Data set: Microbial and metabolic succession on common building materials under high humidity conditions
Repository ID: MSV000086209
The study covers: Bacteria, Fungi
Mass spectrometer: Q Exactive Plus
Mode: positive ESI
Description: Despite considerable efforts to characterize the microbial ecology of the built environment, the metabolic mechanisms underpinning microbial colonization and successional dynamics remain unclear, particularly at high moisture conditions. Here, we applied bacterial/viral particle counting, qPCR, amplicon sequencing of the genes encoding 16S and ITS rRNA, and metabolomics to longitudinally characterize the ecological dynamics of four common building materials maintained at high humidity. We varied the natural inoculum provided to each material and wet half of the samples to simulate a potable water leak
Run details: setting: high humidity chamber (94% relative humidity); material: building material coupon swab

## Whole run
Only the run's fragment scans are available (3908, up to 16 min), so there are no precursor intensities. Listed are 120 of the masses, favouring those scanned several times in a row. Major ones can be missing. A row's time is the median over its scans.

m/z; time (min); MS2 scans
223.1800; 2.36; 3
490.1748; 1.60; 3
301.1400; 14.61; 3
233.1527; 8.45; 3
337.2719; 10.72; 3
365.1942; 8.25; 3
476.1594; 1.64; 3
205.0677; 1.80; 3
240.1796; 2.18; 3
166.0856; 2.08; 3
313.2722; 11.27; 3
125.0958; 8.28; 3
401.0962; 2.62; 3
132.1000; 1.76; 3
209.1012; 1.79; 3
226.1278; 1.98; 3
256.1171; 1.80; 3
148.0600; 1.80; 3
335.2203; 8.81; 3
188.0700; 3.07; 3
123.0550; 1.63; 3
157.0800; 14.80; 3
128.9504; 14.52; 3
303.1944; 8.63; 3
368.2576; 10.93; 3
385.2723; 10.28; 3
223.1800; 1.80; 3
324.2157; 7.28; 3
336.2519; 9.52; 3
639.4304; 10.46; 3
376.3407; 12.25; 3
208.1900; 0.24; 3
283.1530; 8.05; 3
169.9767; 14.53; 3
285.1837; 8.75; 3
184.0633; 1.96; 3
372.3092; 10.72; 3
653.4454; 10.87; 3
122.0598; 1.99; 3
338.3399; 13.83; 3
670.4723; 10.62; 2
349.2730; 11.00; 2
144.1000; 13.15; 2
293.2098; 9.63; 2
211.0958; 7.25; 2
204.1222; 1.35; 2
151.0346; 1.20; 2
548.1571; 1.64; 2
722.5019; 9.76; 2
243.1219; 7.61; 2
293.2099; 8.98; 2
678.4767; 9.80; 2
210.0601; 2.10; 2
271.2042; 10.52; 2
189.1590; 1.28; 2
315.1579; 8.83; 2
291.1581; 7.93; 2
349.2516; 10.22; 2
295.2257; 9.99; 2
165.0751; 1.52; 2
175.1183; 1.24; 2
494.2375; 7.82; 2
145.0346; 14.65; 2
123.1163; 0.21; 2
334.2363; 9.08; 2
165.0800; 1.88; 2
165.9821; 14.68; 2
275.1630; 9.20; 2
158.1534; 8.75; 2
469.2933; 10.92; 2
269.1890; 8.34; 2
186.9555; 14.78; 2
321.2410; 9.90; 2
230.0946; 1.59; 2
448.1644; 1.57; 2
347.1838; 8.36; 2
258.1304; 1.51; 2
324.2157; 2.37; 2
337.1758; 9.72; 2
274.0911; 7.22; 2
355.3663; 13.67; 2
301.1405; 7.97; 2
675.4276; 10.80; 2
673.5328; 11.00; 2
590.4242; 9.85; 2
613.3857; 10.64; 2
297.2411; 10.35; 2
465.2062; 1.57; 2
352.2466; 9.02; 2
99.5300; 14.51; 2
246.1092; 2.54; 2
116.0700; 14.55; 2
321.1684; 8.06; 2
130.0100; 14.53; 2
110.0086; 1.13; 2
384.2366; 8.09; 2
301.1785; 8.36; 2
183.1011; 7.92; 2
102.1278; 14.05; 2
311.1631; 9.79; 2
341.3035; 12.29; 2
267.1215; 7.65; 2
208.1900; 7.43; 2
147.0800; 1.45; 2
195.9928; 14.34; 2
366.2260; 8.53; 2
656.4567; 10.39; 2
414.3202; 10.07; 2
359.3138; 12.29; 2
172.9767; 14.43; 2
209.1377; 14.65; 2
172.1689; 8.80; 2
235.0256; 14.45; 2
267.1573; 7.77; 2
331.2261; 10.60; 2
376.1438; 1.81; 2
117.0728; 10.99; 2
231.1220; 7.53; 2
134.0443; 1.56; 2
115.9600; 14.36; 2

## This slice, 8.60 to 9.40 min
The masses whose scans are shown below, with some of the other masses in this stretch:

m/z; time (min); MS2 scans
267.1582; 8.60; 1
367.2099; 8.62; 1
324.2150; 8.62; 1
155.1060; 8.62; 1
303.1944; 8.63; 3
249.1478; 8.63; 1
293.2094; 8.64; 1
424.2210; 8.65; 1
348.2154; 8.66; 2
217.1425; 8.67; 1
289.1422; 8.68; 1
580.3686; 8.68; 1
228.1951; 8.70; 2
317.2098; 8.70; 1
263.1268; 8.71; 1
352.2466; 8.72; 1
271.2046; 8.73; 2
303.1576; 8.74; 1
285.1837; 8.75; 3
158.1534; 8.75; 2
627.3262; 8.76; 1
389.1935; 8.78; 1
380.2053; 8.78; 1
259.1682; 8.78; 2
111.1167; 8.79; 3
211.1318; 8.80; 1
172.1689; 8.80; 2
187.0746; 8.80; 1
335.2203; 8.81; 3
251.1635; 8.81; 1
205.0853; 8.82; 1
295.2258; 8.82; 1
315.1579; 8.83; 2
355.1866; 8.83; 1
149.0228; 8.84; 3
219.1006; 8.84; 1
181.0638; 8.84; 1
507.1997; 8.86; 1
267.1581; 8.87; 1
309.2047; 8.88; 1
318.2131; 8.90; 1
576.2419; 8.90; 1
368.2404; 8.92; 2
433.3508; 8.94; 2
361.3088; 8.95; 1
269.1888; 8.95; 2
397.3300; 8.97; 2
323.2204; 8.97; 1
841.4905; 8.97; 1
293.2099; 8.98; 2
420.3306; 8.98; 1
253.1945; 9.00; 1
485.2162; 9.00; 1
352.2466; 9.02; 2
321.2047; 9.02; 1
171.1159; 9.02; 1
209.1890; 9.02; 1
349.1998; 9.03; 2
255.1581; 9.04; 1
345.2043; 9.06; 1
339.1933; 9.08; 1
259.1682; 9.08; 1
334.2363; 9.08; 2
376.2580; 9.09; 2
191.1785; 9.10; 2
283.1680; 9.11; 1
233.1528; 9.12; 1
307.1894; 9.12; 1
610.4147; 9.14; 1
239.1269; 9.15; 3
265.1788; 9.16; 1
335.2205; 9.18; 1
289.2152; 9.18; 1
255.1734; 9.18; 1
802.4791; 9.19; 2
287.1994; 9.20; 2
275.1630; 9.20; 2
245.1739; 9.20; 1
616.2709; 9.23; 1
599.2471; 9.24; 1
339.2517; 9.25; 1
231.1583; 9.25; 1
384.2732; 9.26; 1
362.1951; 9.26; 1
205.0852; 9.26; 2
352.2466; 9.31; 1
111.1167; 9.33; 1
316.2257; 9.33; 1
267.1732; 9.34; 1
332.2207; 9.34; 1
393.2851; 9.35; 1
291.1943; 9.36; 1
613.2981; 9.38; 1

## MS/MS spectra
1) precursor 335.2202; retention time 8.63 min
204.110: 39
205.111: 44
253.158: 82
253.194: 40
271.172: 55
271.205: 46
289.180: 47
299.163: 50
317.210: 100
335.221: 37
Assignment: C20H31O4+; most likely C20H30O4 as [M+H]+. No structure assigned.
Peak formulas, by exact mass:
  253.158 = C18H21O+
  253.194 = C19H25+
  271.205 = C19H27O+ (loss of CH2O2 + H2O)
  289.180 = C18H25O3+ (loss of C2H6O)
  317.210 = C20H29O3+ (loss of H2O)
  335.221 = C20H31O4+ precursor

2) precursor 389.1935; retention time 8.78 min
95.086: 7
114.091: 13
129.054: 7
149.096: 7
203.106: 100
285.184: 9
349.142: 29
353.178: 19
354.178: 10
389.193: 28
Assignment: C20H30NaO6+; most likely C20H30O6 as [M+Na]+. No structure assigned. Likely class: Prenol lipids. This ion alone may not settle the call.
Peak formulas, by exact mass:
  95.086 = C7H11+
  129.054 = C6H9O3+
  149.096 = C10H13O+
  203.106 = C13H15O2+
  389.193 = C20H30NaO6+ precursor

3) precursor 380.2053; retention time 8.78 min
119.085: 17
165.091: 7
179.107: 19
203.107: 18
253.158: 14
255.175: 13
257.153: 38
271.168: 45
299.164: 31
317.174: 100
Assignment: C20H30NO6+; most likely C20H26O6 as [M+NH4]+. No structure assigned.
Peak formulas, by exact mass:
  119.085 = C9H11+
  165.091 = C10H13O2+
  179.107 = C11H15O2+
  203.107 = C13H15O2+
  253.158 = C18H21O+
  255.175 = C18H23O+
  257.153 = C17H21O2+
  271.168 = C18H23O2+
  299.164 = C19H23O3+
  317.174 = C19H25O4+ (loss of CH5NO2)

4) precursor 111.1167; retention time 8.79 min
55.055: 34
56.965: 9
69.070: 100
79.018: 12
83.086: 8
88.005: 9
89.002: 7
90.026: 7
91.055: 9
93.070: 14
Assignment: Composition C8H15+; not identified further.
Peak formulas, by exact mass:
  55.055 = C4H7+ (loss of C4H8)
  69.070 = C5H9+ (loss of C3H6)
  83.086 = C6H11+ (loss of C2H4)

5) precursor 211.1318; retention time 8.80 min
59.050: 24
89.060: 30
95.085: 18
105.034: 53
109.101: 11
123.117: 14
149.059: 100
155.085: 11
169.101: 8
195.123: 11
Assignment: C12H19O3+; most likely C12H18O3 as [M+H]+. No structure assigned.
Peak formulas, by exact mass:
  59.050 = C3H7O+
  95.085 = C7H11+
  105.034 = C7H5O+
  109.101 = C8H13+
  123.117 = C9H15+ (loss of C3H4O3)
  149.059 = C9H9O2+

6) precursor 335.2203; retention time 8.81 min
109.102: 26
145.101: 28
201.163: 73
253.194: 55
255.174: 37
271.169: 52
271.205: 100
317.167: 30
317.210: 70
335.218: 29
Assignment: Composition C20H31O4+; not identified further.
Peak formulas, by exact mass:
  109.102 = C8H13+
  145.101 = C11H13+
  201.163 = C15H21+
  253.194 = C19H25+
  255.174 = C18H23O+
  271.169 = C18H23O2+
  271.205 = C19H27O+ (loss of CH2O2 + H2O)
  317.210 = C20H29O3+ (loss of H2O)
  335.218 = C20H31O4+ precursor

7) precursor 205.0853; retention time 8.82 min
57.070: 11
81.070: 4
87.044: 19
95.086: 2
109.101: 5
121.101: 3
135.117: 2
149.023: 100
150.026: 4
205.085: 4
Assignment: Composition C12H13O3+; not identified further.
Peak formulas, by exact mass:
  57.070 = C4H9+
  81.070 = C6H9+
  87.044 = C4H7O2+
  149.023 = C8H5O3+ (loss of C4H8)
  205.085 = C12H13O3+ precursor

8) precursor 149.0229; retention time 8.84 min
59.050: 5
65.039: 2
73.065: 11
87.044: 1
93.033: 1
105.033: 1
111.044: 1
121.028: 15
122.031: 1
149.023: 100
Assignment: Composition C8H5O3+; not identified further.
Peak formulas, by exact mass:
  65.039 = C5H5+ (loss of C3O3)
  93.033 = C6H5O+ (loss of C2O2)
  105.033 = C7H5O+ (loss of CO2)
  121.028 = C7H5O2+ (loss of CO)
  149.023 = C8H5O3+ precursor

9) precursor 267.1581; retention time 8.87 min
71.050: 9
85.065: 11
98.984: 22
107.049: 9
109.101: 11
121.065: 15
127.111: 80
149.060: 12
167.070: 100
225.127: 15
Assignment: Composition C15H23O4+; not identified further.
Peak formulas, by exact mass:
  71.050 = C4H7O+
  85.065 = C5H9O+
  107.049 = C7H7O+
  109.101 = C8H13+
  121.065 = C8H9O+
  127.111 = C8H15O+
  149.060 = C9H9O2+
  167.070 = C9H11O3+

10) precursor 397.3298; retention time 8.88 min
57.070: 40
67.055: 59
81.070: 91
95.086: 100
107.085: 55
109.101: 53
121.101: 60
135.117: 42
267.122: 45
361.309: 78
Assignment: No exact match. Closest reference: FA 20:2 ([M+H]+ 309.2788), shifted by +88.0524 (+C4H8O2). 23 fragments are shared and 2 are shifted. Ion C24H45O4+, neutral C24H44O4. Treat the relationship as a lead only.
Peak formulas, by exact mass:
  67.055 = C5H7+
  81.070 = C6H9+
  95.086 = C7H11+
  107.085 = C8H11+
  109.101 = C8H13+
  121.101 = C9H13+
  135.117 = C10H15+
  361.309 = C24H41O2+ (loss of 2 H2O)

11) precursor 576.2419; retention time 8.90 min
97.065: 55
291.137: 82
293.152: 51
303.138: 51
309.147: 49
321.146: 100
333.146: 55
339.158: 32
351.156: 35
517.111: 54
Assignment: C29H38NO11+; most likely C29H34O11 as [M+NH4]+. No structure assigned.
Structure candidates for C29H34O11 [M+NH4]+, most likely first:
  C=C1C2(CCC(=O)OC2(C)C)CC(OC(C)=O)C2(C)C13OC14C(=O)OC(C)(C(=C)C12C(=O)OC4C)C3OC(C)=O: 0.22
  none of these: 0.78
Peak formulas, by exact mass:
  97.065 = C6H9O+
  291.137 = C20H19O2+
  293.152 = C20H21O2+
  303.138 = C21H19O2+
  309.147 = C20H21O3+
  321.146 = C21H21O3+
  339.158 = C21H23O4+

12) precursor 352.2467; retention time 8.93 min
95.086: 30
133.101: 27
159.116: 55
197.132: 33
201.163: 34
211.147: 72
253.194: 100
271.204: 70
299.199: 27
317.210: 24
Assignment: C20H34NO4+; most likely C20H30O4 as [M+NH4]+. No structure assigned.
Peak formulas, by exact mass:
  95.086 = C7H11+
  133.101 = C10H13+
  159.116 = C12H15+
  201.163 = C15H21+
  253.194 = C19H25+
  271.204 = C19H27O+
  299.199 = C20H27O2+ (loss of 2 H2O + NH3)
  317.210 = C20H29O3+ (loss of H2O + NH3)

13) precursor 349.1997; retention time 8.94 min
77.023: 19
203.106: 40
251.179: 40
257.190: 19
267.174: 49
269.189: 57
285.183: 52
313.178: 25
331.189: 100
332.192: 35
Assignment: C20H29O5+; most likely C20H28O5 as [M+H]+. No structure assigned.
Peak formulas, by exact mass:
  77.023 = C2H5O3+
  203.106 = C13H15O2+
  251.179 = C19H23+
  257.190 = C18H25O+ (loss of C2H4O4)
  267.174 = C19H23O+
  269.189 = C19H25O+ (loss of CH4O4)
  285.183 = C19H25O2+ (loss of CH2O2 + H2O)
  313.178 = C20H25O3+ (loss of 2 H2O)
  331.189 = C20H27O4+ (loss of H2O)

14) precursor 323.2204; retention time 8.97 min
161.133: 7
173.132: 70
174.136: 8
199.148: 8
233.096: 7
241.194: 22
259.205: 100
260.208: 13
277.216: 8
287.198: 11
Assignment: C19H31O4+; most likely C19H30O4 as [M+H]+. No structure assigned.
Peak formulas, by exact mass:
  161.133 = C12H17+
  173.132 = C13H17+
  241.194 = C18H25+
  259.205 = C18H27O+ (loss of CH2O2 + H2O)
  277.216 = C18H29O2+ (loss of CH2O2)

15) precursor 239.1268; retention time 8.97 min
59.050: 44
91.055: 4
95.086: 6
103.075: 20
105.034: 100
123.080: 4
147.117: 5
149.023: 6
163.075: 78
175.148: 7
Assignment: C13H19O4+; most likely C13H18O4 as [M+H]+. No structure assigned.
Structure candidates for C13H18O4 [M+H]+, most likely first:
  2-[2-(2-methoxyethoxy)ethoxy]-1-phenylethanone, COCCOCCOCC(=O)c1ccccc1: 0.14
  1-(2-hydroxypropoxy)propan-2-yl benzoate, CC(O)COCC(C)OC(=O)c1ccccc1: 0.09
  none of these: 0.77
Peak formulas, by exact mass:
  59.050 = C3H7O+
  91.055 = C7H7+
  95.086 = C7H11+
  103.075 = C5H11O2+
  105.034 = C7H5O+
  123.080 = C8H11O+
  147.117 = C11H15+ (loss of C2H4O4)
  163.075 = C10H11O2+ (loss of C3H8O2)

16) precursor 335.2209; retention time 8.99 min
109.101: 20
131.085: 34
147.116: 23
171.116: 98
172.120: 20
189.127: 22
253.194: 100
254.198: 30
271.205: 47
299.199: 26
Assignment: Composition C20H31O4+; not identified further.
Peak formulas, by exact mass:
  109.101 = C8H13+
  131.085 = C10H11+
  147.116 = C11H15+
  171.116 = C13H15+
  189.127 = C13H17O+
  253.194 = C19H25+
  271.205 = C19H27O+ (loss of CH2O2 + H2O)
  299.199 = C20H27O2+ (loss of 2 H2O)

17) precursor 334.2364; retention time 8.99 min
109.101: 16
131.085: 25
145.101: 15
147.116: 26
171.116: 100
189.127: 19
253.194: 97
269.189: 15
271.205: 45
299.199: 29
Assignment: Composition C20H32NO3+; not identified further.
Peak formulas, by exact mass:
  109.101 = C8H13+
  131.085 = C10H11+
  145.101 = C11H13+
  147.116 = C11H15+
  171.116 = C13H15+
  189.127 = C13H17O+
  253.194 = C19H25+
  269.189 = C19H25O+
  271.205 = C19H27O+ (loss of CH5NO2)
  299.199 = C20H27O2+ (loss of H2O + NH3)

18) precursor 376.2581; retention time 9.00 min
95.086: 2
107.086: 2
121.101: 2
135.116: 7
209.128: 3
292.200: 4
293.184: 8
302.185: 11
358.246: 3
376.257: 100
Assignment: Best ion formula, uncertain: C21H34N3O3+.
Structure candidates for C21H33N3O3 [M+H]+, most likely first:
  CC(C)(C)C(=O)Nc1cc(NC(=O)C(C)(C)C)cc(NC(=O)C(C)(C)C)c1: 0.29
  16-[(aminocarbonyl)hydrazono]stachan-18-oic acid, CC12CCC3C(CCC4C(C)(C(=O)O)CCCC34C)(CC1=NNC(N)=O)C2: 0.03
  none of these: 0.68
Peak formulas, by exact mass:
  95.086 = C7H11+
  107.086 = C8H11+
  121.101 = C9H13+
  135.116 = C10H15+
  209.128 = C11H17N2O2+
  292.200 = C16H26N3O2+ (loss of C5H8O)
  293.184 = C16H25N2O3+ (loss of C5H9N)
  302.185 = C17H24N3O2+ (loss of C4H10O)
  358.246 = C21H32N3O2+ (loss of H2O)
  376.257 = C21H34N3O3+ precursor

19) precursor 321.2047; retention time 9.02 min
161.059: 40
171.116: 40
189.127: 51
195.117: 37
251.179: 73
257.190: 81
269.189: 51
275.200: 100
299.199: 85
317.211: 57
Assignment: C19H29O4+; most likely C19H28O4 as [M+H]+. No structure assigned.
Structure candidates for C19H28O4 [M+H]+, most likely first:
  Atractyligenin, C=C1C2CCC3C4(C)CC(O)CC(C(=O)O)C4CCC3(C2)C1O: 0.33
  CC12C(=O)OC(=O)CC1CCC1C2CCC2(C)C1CCC2(C)O: 0.04
  none of these: 0.63
Peak formulas, by exact mass:
  161.059 = C10H9O2+
  171.116 = C13H15+
  189.127 = C13H17O+
  257.190 = C18H25O+ (loss of CH2O2 + H2O)
  275.200 = C18H27O2+ (loss of CH2O2)

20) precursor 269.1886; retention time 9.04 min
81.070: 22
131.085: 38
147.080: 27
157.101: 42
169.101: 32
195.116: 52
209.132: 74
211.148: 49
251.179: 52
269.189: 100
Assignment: Composition C19H25O+; not identified further.
Peak formulas, by exact mass:
  81.070 = C6H9+
  131.085 = C10H11+
  147.080 = C10H11O+
  157.101 = C12H13+
  169.101 = C13H13+
  195.116 = C15H15+ (loss of C4H10O)
  209.132 = C16H17+ (loss of C3H8O)
  211.148 = C16H19+ (loss of C3H6O)
  251.179 = C19H23+ (loss of H2O)
  269.189 = C19H25O+ precursor

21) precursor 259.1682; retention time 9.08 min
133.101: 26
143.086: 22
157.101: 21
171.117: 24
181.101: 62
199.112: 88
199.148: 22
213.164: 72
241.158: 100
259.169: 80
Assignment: Composition C17H23O2+; not identified further.
Peak formulas, by exact mass:
  133.101 = C10H13+
  143.086 = C11H11+
  157.101 = C12H13+
  171.117 = C13H15+ (loss of C4H8O2)
  181.101 = C14H13+
  199.112 = C14H15O+ (loss of C3H8O)
  199.148 = C15H19+ (loss of C2H4O2)
  213.164 = C16H21+ (loss of CH2O2)
  241.158 = C17H21O+ (loss of H2O)
  259.169 = C17H23O2+ precursor

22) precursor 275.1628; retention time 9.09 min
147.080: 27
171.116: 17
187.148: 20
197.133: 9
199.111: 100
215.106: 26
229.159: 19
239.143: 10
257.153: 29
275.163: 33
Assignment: Composition C17H23O3+; not identified further.
Peak formulas, by exact mass:
  147.080 = C10H11O+
  171.116 = C13H15+
  187.148 = C14H19+ (loss of C3H4O3)
  197.133 = C15H17+ (loss of C2H6O3)
  199.111 = C14H15O+ (loss of C3H8O2)
  215.106 = C14H15O2+ (loss of C3H8O)
  229.159 = C16H21O+ (loss of CH2O2)
  239.143 = C17H19O+ (loss of 2 H2O)
  257.153 = C17H21O2+ (loss of H2O)
  275.163 = C17H23O3+ precursor

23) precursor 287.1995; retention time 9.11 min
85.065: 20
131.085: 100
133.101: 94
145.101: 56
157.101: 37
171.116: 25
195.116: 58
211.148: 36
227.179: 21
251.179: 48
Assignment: Composition C19H27O2+; not identified further.
Peak formulas, by exact mass:
  85.065 = C5H9O+
  131.085 = C10H11+
  133.101 = C10H13+
  145.101 = C11H13+
  157.101 = C12H13+
  171.116 = C13H15+
  211.148 = C16H19+ (loss of C3H8O2)
  227.179 = C17H23+ (loss of C2H4O2)
  251.179 = C19H23+ (loss of 2 H2O)

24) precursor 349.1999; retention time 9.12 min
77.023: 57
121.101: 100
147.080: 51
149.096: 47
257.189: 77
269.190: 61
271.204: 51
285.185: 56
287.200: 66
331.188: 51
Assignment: Composition C20H29O5+; not identified further.
Peak formulas, by exact mass:
  77.023 = C2H5O3+
  121.101 = C9H13+
  147.080 = C10H11O+
  149.096 = C10H13O+
  257.189 = C18H25O+ (loss of C2H4O4)
  269.190 = C19H25O+ (loss of CH4O4)
  271.204 = C19H27O+ (loss of CH2O4)
  285.185 = C19H25O2+ (loss of CH2O2 + H2O)
  287.200 = C19H27O2+ (loss of CH2O3)

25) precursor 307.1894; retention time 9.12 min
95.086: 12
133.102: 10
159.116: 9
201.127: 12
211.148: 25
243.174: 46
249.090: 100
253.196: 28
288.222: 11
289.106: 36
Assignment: C18H27O4+; most likely C18H26O4 as [M+H]+. No structure assigned. Some main peaks are unassigned, so the spectrum may be mixed.

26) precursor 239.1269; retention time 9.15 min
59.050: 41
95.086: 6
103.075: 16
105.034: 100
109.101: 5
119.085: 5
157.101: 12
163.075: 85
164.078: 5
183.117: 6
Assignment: C13H19O4+; most likely C13H18O4 as [M+H]+. No structure assigned.
Structure candidates for C13H18O4 [M+H]+, most likely first:
  2-[2-(2-methoxyethoxy)ethoxy]-1-phenylethanone, COCCOCCOCC(=O)c1ccccc1: 0.14
  1-(2-hydroxypropoxy)propan-2-yl benzoate, CC(O)COCC(C)OC(=O)c1ccccc1: 0.09
  none of these: 0.77
Peak formulas, by exact mass:
  59.050 = C3H7O+
  95.086 = C7H11+
  103.075 = C5H11O2+
  105.034 = C7H5O+
  109.101 = C8H13+
  119.085 = C9H11+
  157.101 = C12H13+
  163.075 = C10H11O2+ (loss of C3H8O2)

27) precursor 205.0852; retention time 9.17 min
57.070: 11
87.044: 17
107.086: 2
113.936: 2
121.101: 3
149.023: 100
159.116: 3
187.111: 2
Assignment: Composition C12H13O3+; not identified further.
Peak formulas, by exact mass:
  57.070 = C4H9+
  87.044 = C4H7O2+
  149.023 = C8H5O3+ (loss of C4H8)

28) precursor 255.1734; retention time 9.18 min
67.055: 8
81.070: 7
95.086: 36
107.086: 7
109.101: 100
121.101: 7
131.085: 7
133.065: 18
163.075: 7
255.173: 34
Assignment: Composition C18H23O+; not identified further.
Peak formulas, by exact mass:
  67.055 = C5H7+
  81.070 = C6H9+
  95.086 = C7H11+
  107.086 = C8H11+
  109.101 = C8H13+
  121.101 = C9H13+
  131.085 = C10H11+
  133.065 = C9H9O+
  255.173 = C18H23O+ precursor

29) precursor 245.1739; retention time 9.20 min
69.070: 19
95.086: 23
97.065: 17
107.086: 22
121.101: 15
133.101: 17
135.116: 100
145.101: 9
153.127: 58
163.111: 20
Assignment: C13H25O4+; most likely C13H24O4 as [M+H]+. No structure assigned.
Peak formulas, by exact mass:
  69.070 = C5H9+
  95.086 = C7H11+
  97.065 = C6H9O+
  107.086 = C8H11+
  121.101 = C9H13+
  133.101 = C10H13+
  135.116 = C10H15+
  145.101 = C11H13+
  153.127 = C10H17O+ (loss of C3H8O3)
  163.111 = C11H15O+

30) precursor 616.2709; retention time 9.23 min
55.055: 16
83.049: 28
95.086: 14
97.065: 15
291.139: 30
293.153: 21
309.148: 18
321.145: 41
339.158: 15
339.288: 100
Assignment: Best ion formula, uncertain: C32H42NO11+.
Peak formulas, by exact mass:
  55.055 = C4H7+
  83.049 = C5H7O+
  95.086 = C7H11+
  97.065 = C6H9O+
  291.139 = C20H19O2+
  293.153 = C20H21O2+
  309.148 = C20H21O3+
  339.158 = C21H23O4+

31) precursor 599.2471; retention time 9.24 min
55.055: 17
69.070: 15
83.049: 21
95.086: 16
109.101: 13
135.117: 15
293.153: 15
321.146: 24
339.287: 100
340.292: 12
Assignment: Small ions: 135.117 C10H15+, 109.101 C8H13+, 95.086 C7H11+, 83.049 C5H7O+, 69.070 C5H9+, 55.055 C4H7+.

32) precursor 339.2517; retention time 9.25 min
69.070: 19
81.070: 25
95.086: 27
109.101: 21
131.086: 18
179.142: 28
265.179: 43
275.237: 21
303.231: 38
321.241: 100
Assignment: C20H35O4+; most likely C20H34O4 as [M+H]+. No structure assigned.
Peak formulas, by exact mass:
  69.070 = C5H9+
  81.070 = C6H9+
  95.086 = C7H11+
  109.101 = C8H13+
  131.086 = C10H11+
  179.142 = C12H19O+
  265.179 = C16H25O3+ (loss of C4H10O)
  275.237 = C19H31O+ (loss of CH2O2 + H2O)
  303.231 = C20H31O2+ (loss of 2 H2O)
  321.241 = C20H33O3+ (loss of H2O)

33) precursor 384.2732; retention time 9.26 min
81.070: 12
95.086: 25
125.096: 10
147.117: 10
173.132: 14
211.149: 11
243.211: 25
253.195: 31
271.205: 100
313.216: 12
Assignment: C21H38NO5+; most likely C21H34O5 as [M+NH4]+. No structure assigned. Likely class: Prenol lipids.
Structure candidates for C21H34O5 [M+NH4]+, most likely first:
  COC(=O)C1(C)CCCC2(C)C1CCC1(O)C2CC(O)C2(C(C)C)OC12: 0.09
  COC(=O)C1(C)CCCC2(C)C1CCC1(O)C2CC2OC2(C(C)C)C1O: 0.07
  COC(=O)C1(C)CCCC2(C)C1CC(O)C13OC1C(O)(C(C)C)CCC23: 0.03
  none of these: 0.81
Peak formulas, by exact mass:
  81.070 = C6H9+
  95.086 = C7H11+
  125.096 = C8H13O+
  147.117 = C11H15+
  173.132 = C13H17+
  211.149 = C16H19+
  243.211 = C18H27+
  253.195 = C19H25+
  271.205 = C19H27O+
  313.216 = C21H29O2+

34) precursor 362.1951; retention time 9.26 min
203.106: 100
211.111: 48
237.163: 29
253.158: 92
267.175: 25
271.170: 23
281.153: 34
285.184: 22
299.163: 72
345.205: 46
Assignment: C20H28NO5+; most likely C20H24O5 as [M+NH4]+. No structure assigned.
Peak formulas, by exact mass:
  203.106 = C13H15O2+
  211.111 = C15H15O+
  237.163 = C18H21+
  253.158 = C18H21O+
  267.175 = C19H23O+ (loss of CH5NO4)
  271.170 = C18H23O2+ (loss of C2H5NO3)
  281.153 = C19H21O2+
  285.184 = C19H25O2+ (loss of CH3NO3)
  299.163 = C19H23O3+ (loss of CH5NO2)

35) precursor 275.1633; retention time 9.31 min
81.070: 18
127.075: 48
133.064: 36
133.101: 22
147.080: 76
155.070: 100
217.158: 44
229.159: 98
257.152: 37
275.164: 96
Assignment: Composition C17H23O3+; not identified further.
Peak formulas, by exact mass:
  81.070 = C6H9+
  127.075 = C7H11O2+
  133.064 = C9H9O+
  133.101 = C10H13+
  147.080 = C10H11O+
  155.070 = C8H11O3+
  217.158 = C15H21O+ (loss of C2H2O2)
  229.159 = C16H21O+ (loss of CH2O2)
  257.152 = C17H21O2+ (loss of H2O)
  275.164 = C17H23O3+ precursor

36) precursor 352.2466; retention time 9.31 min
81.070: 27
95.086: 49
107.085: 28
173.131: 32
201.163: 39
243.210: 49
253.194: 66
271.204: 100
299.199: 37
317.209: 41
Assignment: C20H34NO4+; most likely C20H30O4 as [M+NH4]+. No structure assigned.
Structure candidates for C20H30O4 [M+NH4]+, most likely first:
  CC12CCC3(C1)C(=O)CC1C(C)(C(=O)O)CCCC1(C)C3C(O)C2: 0.06
  CC12CCOC1C1C(=O)CC3C(C)(C(=O)O)CCCC3(C)C1CC2: 0.05
  none of these: 0.89
Peak formulas, by exact mass:
  81.070 = C6H9+
  95.086 = C7H11+
  107.085 = C8H11+
  173.131 = C13H17+
  201.163 = C15H21+
  243.210 = C18H27+
  253.194 = C19H25+
  271.204 = C19H27O+
  299.199 = C20H27O2+ (loss of 2 H2O + NH3)

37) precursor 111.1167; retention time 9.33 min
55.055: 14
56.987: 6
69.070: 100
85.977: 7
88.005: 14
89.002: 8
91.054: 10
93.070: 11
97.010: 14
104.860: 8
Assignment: Composition C8H15+; not identified further.
Peak formulas, by exact mass:
  55.055 = C4H7+ (loss of C4H8)
  69.070 = C5H9+ (loss of C3H6)

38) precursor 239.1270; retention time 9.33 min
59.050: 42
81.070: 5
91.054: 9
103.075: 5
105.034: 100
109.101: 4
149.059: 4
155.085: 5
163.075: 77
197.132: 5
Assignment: C13H19O4+; most likely C13H18O4 as [M+H]+. No structure assigned.
Structure candidates for C13H18O4 [M+H]+, most likely first:
  2-[2-(2-methoxyethoxy)ethoxy]-1-phenylethanone, COCCOCCOCC(=O)c1ccccc1: 0.14
  1-(2-hydroxypropoxy)propan-2-yl benzoate, CC(O)COCC(C)OC(=O)c1ccccc1: 0.09
  none of these: 0.77
Peak formulas, by exact mass:
  59.050 = C3H7O+
  81.070 = C6H9+
  91.054 = C7H7+
  103.075 = C5H11O2+
  105.034 = C7H5O+
  155.085 = C12H11+
  163.075 = C10H11O2+ (loss of C3H8O2)

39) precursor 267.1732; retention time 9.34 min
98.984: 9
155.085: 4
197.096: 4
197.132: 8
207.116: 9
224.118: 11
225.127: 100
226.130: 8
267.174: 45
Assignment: Composition C19H23O+; not identified further.
Peak formulas, by exact mass:
  155.085 = C12H11+
  197.096 = C14H13O+ (loss of C5H10)
  197.132 = C15H17+ (loss of C4H6O)
  207.116 = C16H15+ (loss of C3H8O)
  224.118 = C16H16O+•
  225.127 = C16H17O+ (loss of C3H6)
  267.174 = C19H23O+ precursor

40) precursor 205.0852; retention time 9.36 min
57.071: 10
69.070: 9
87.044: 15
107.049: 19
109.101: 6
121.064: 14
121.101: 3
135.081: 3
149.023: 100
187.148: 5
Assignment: Composition C12H13O3+; not identified further.
Peak formulas, by exact mass:
  57.071 = C4H9+
  69.070 = C5H9+
  87.044 = C4H7O2+
  107.049 = C7H7O+ (loss of C5H6O2)
  121.064 = C8H9O+ (loss of C4H4O2)
  149.023 = C8H5O3+ (loss of C4H8)

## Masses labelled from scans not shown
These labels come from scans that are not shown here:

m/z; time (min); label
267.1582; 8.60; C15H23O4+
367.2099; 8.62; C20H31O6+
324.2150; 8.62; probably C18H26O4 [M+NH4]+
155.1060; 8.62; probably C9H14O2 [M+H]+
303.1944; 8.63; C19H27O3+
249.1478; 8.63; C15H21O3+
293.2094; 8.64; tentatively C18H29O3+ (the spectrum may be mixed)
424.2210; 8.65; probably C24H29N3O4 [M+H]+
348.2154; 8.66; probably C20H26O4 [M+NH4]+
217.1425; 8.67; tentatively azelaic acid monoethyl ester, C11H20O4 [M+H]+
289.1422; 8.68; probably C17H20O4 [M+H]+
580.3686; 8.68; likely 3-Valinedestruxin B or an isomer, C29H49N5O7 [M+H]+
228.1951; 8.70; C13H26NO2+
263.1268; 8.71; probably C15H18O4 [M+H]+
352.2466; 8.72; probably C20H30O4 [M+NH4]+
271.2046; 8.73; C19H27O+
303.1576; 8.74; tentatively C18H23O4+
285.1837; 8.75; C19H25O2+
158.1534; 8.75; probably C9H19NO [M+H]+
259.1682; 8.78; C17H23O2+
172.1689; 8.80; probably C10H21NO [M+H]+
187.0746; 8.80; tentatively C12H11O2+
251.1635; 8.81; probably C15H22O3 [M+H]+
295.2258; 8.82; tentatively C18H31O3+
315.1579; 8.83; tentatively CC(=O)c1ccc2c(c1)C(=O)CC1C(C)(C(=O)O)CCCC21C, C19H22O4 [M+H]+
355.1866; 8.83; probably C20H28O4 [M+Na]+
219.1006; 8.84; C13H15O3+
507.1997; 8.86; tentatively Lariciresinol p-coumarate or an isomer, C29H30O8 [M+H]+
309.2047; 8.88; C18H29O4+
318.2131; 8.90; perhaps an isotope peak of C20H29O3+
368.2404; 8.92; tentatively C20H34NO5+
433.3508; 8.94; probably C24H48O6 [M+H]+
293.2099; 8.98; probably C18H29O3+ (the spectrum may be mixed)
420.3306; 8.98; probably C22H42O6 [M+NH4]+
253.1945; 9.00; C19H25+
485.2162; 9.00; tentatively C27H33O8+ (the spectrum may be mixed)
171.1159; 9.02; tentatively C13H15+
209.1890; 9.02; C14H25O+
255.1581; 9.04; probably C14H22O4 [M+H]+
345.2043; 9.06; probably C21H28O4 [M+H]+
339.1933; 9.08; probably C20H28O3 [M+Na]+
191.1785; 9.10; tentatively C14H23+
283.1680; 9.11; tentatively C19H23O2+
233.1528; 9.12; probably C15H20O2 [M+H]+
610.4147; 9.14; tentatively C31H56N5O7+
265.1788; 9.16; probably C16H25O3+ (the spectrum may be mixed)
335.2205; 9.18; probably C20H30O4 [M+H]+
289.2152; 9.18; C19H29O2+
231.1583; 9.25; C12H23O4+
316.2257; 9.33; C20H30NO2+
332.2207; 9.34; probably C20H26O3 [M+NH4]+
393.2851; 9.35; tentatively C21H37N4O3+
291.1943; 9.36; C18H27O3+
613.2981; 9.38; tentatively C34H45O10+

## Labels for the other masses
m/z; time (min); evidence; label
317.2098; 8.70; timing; probably [M+H-H2O]+ of the molecule that gives 352.2466 (C20H30O4)
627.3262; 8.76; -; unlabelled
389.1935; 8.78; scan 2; probably C20H30O6 [M+Na]+
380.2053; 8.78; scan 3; probably C20H26O6 [M+NH4]+
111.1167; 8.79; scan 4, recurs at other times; C8H15+ (perhaps background, or a peak's tail)
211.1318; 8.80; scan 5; probably C12H18O3 [M+H]+
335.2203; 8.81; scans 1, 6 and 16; probably C20H30O4 [M+H]+
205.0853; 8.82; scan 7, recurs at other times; C12H13O3+ (perhaps background, or a peak's tail)
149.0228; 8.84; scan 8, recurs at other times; C8H5O3+ (perhaps background, or a peak's tail)
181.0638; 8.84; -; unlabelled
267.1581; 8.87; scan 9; C15H23O4+
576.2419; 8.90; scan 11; probably C29H34O11 [M+NH4]+
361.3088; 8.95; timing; probably [M+H-2H2O]+ of the molecule that gives 397.3300 (C24H44O4)
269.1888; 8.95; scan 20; C19H25O+
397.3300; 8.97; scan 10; probably C24H44O4 [M+H]+
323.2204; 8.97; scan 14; probably C19H30O4 [M+H]+
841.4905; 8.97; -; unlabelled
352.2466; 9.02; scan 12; probably C20H30O4 [M+NH4]+
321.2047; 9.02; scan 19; probably C19H28O4 [M+H]+
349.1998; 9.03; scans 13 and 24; probably C20H28O5 [M+H]+
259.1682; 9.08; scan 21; C17H23O2+
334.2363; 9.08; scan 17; C20H32NO3+
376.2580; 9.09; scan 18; tentatively C21H34N3O3+
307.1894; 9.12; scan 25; probably C18H26O4 [M+H]+ (the spectrum may be mixed)
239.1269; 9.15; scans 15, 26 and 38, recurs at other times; probably C13H18O4 [M+H]+ (perhaps background, or a peak's tail)
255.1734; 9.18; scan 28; C18H23O+
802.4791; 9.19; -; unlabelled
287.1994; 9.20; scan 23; C19H27O2+
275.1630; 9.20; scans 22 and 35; C17H23O3+
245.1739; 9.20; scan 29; probably C13H24O4 [M+H]+
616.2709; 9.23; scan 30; tentatively C32H42NO11+
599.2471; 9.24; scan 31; unlabelled
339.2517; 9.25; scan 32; probably C20H34O4 [M+H]+
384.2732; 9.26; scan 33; probably C21H34O5 [M+NH4]+
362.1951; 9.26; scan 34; probably C20H24O5 [M+NH4]+
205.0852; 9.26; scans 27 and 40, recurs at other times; C12H13O3+ (perhaps background, or a peak's tail)
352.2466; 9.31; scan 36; probably C20H30O4 [M+NH4]+
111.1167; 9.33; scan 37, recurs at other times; C8H15+ (perhaps background, or a peak's tail)
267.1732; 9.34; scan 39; C19H23O+

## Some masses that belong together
- At 8.72 min, 2 masses probably come from one molecule, C20H30O4: 352.2466 [M+NH4]+ and 317.2098 [M+H-H2O]+.
- At 8.97 min, 2 masses probably come from one molecule, C24H44O4: 397.3300 [M+H]+ and 361.3088 [M+H-2H2O]+.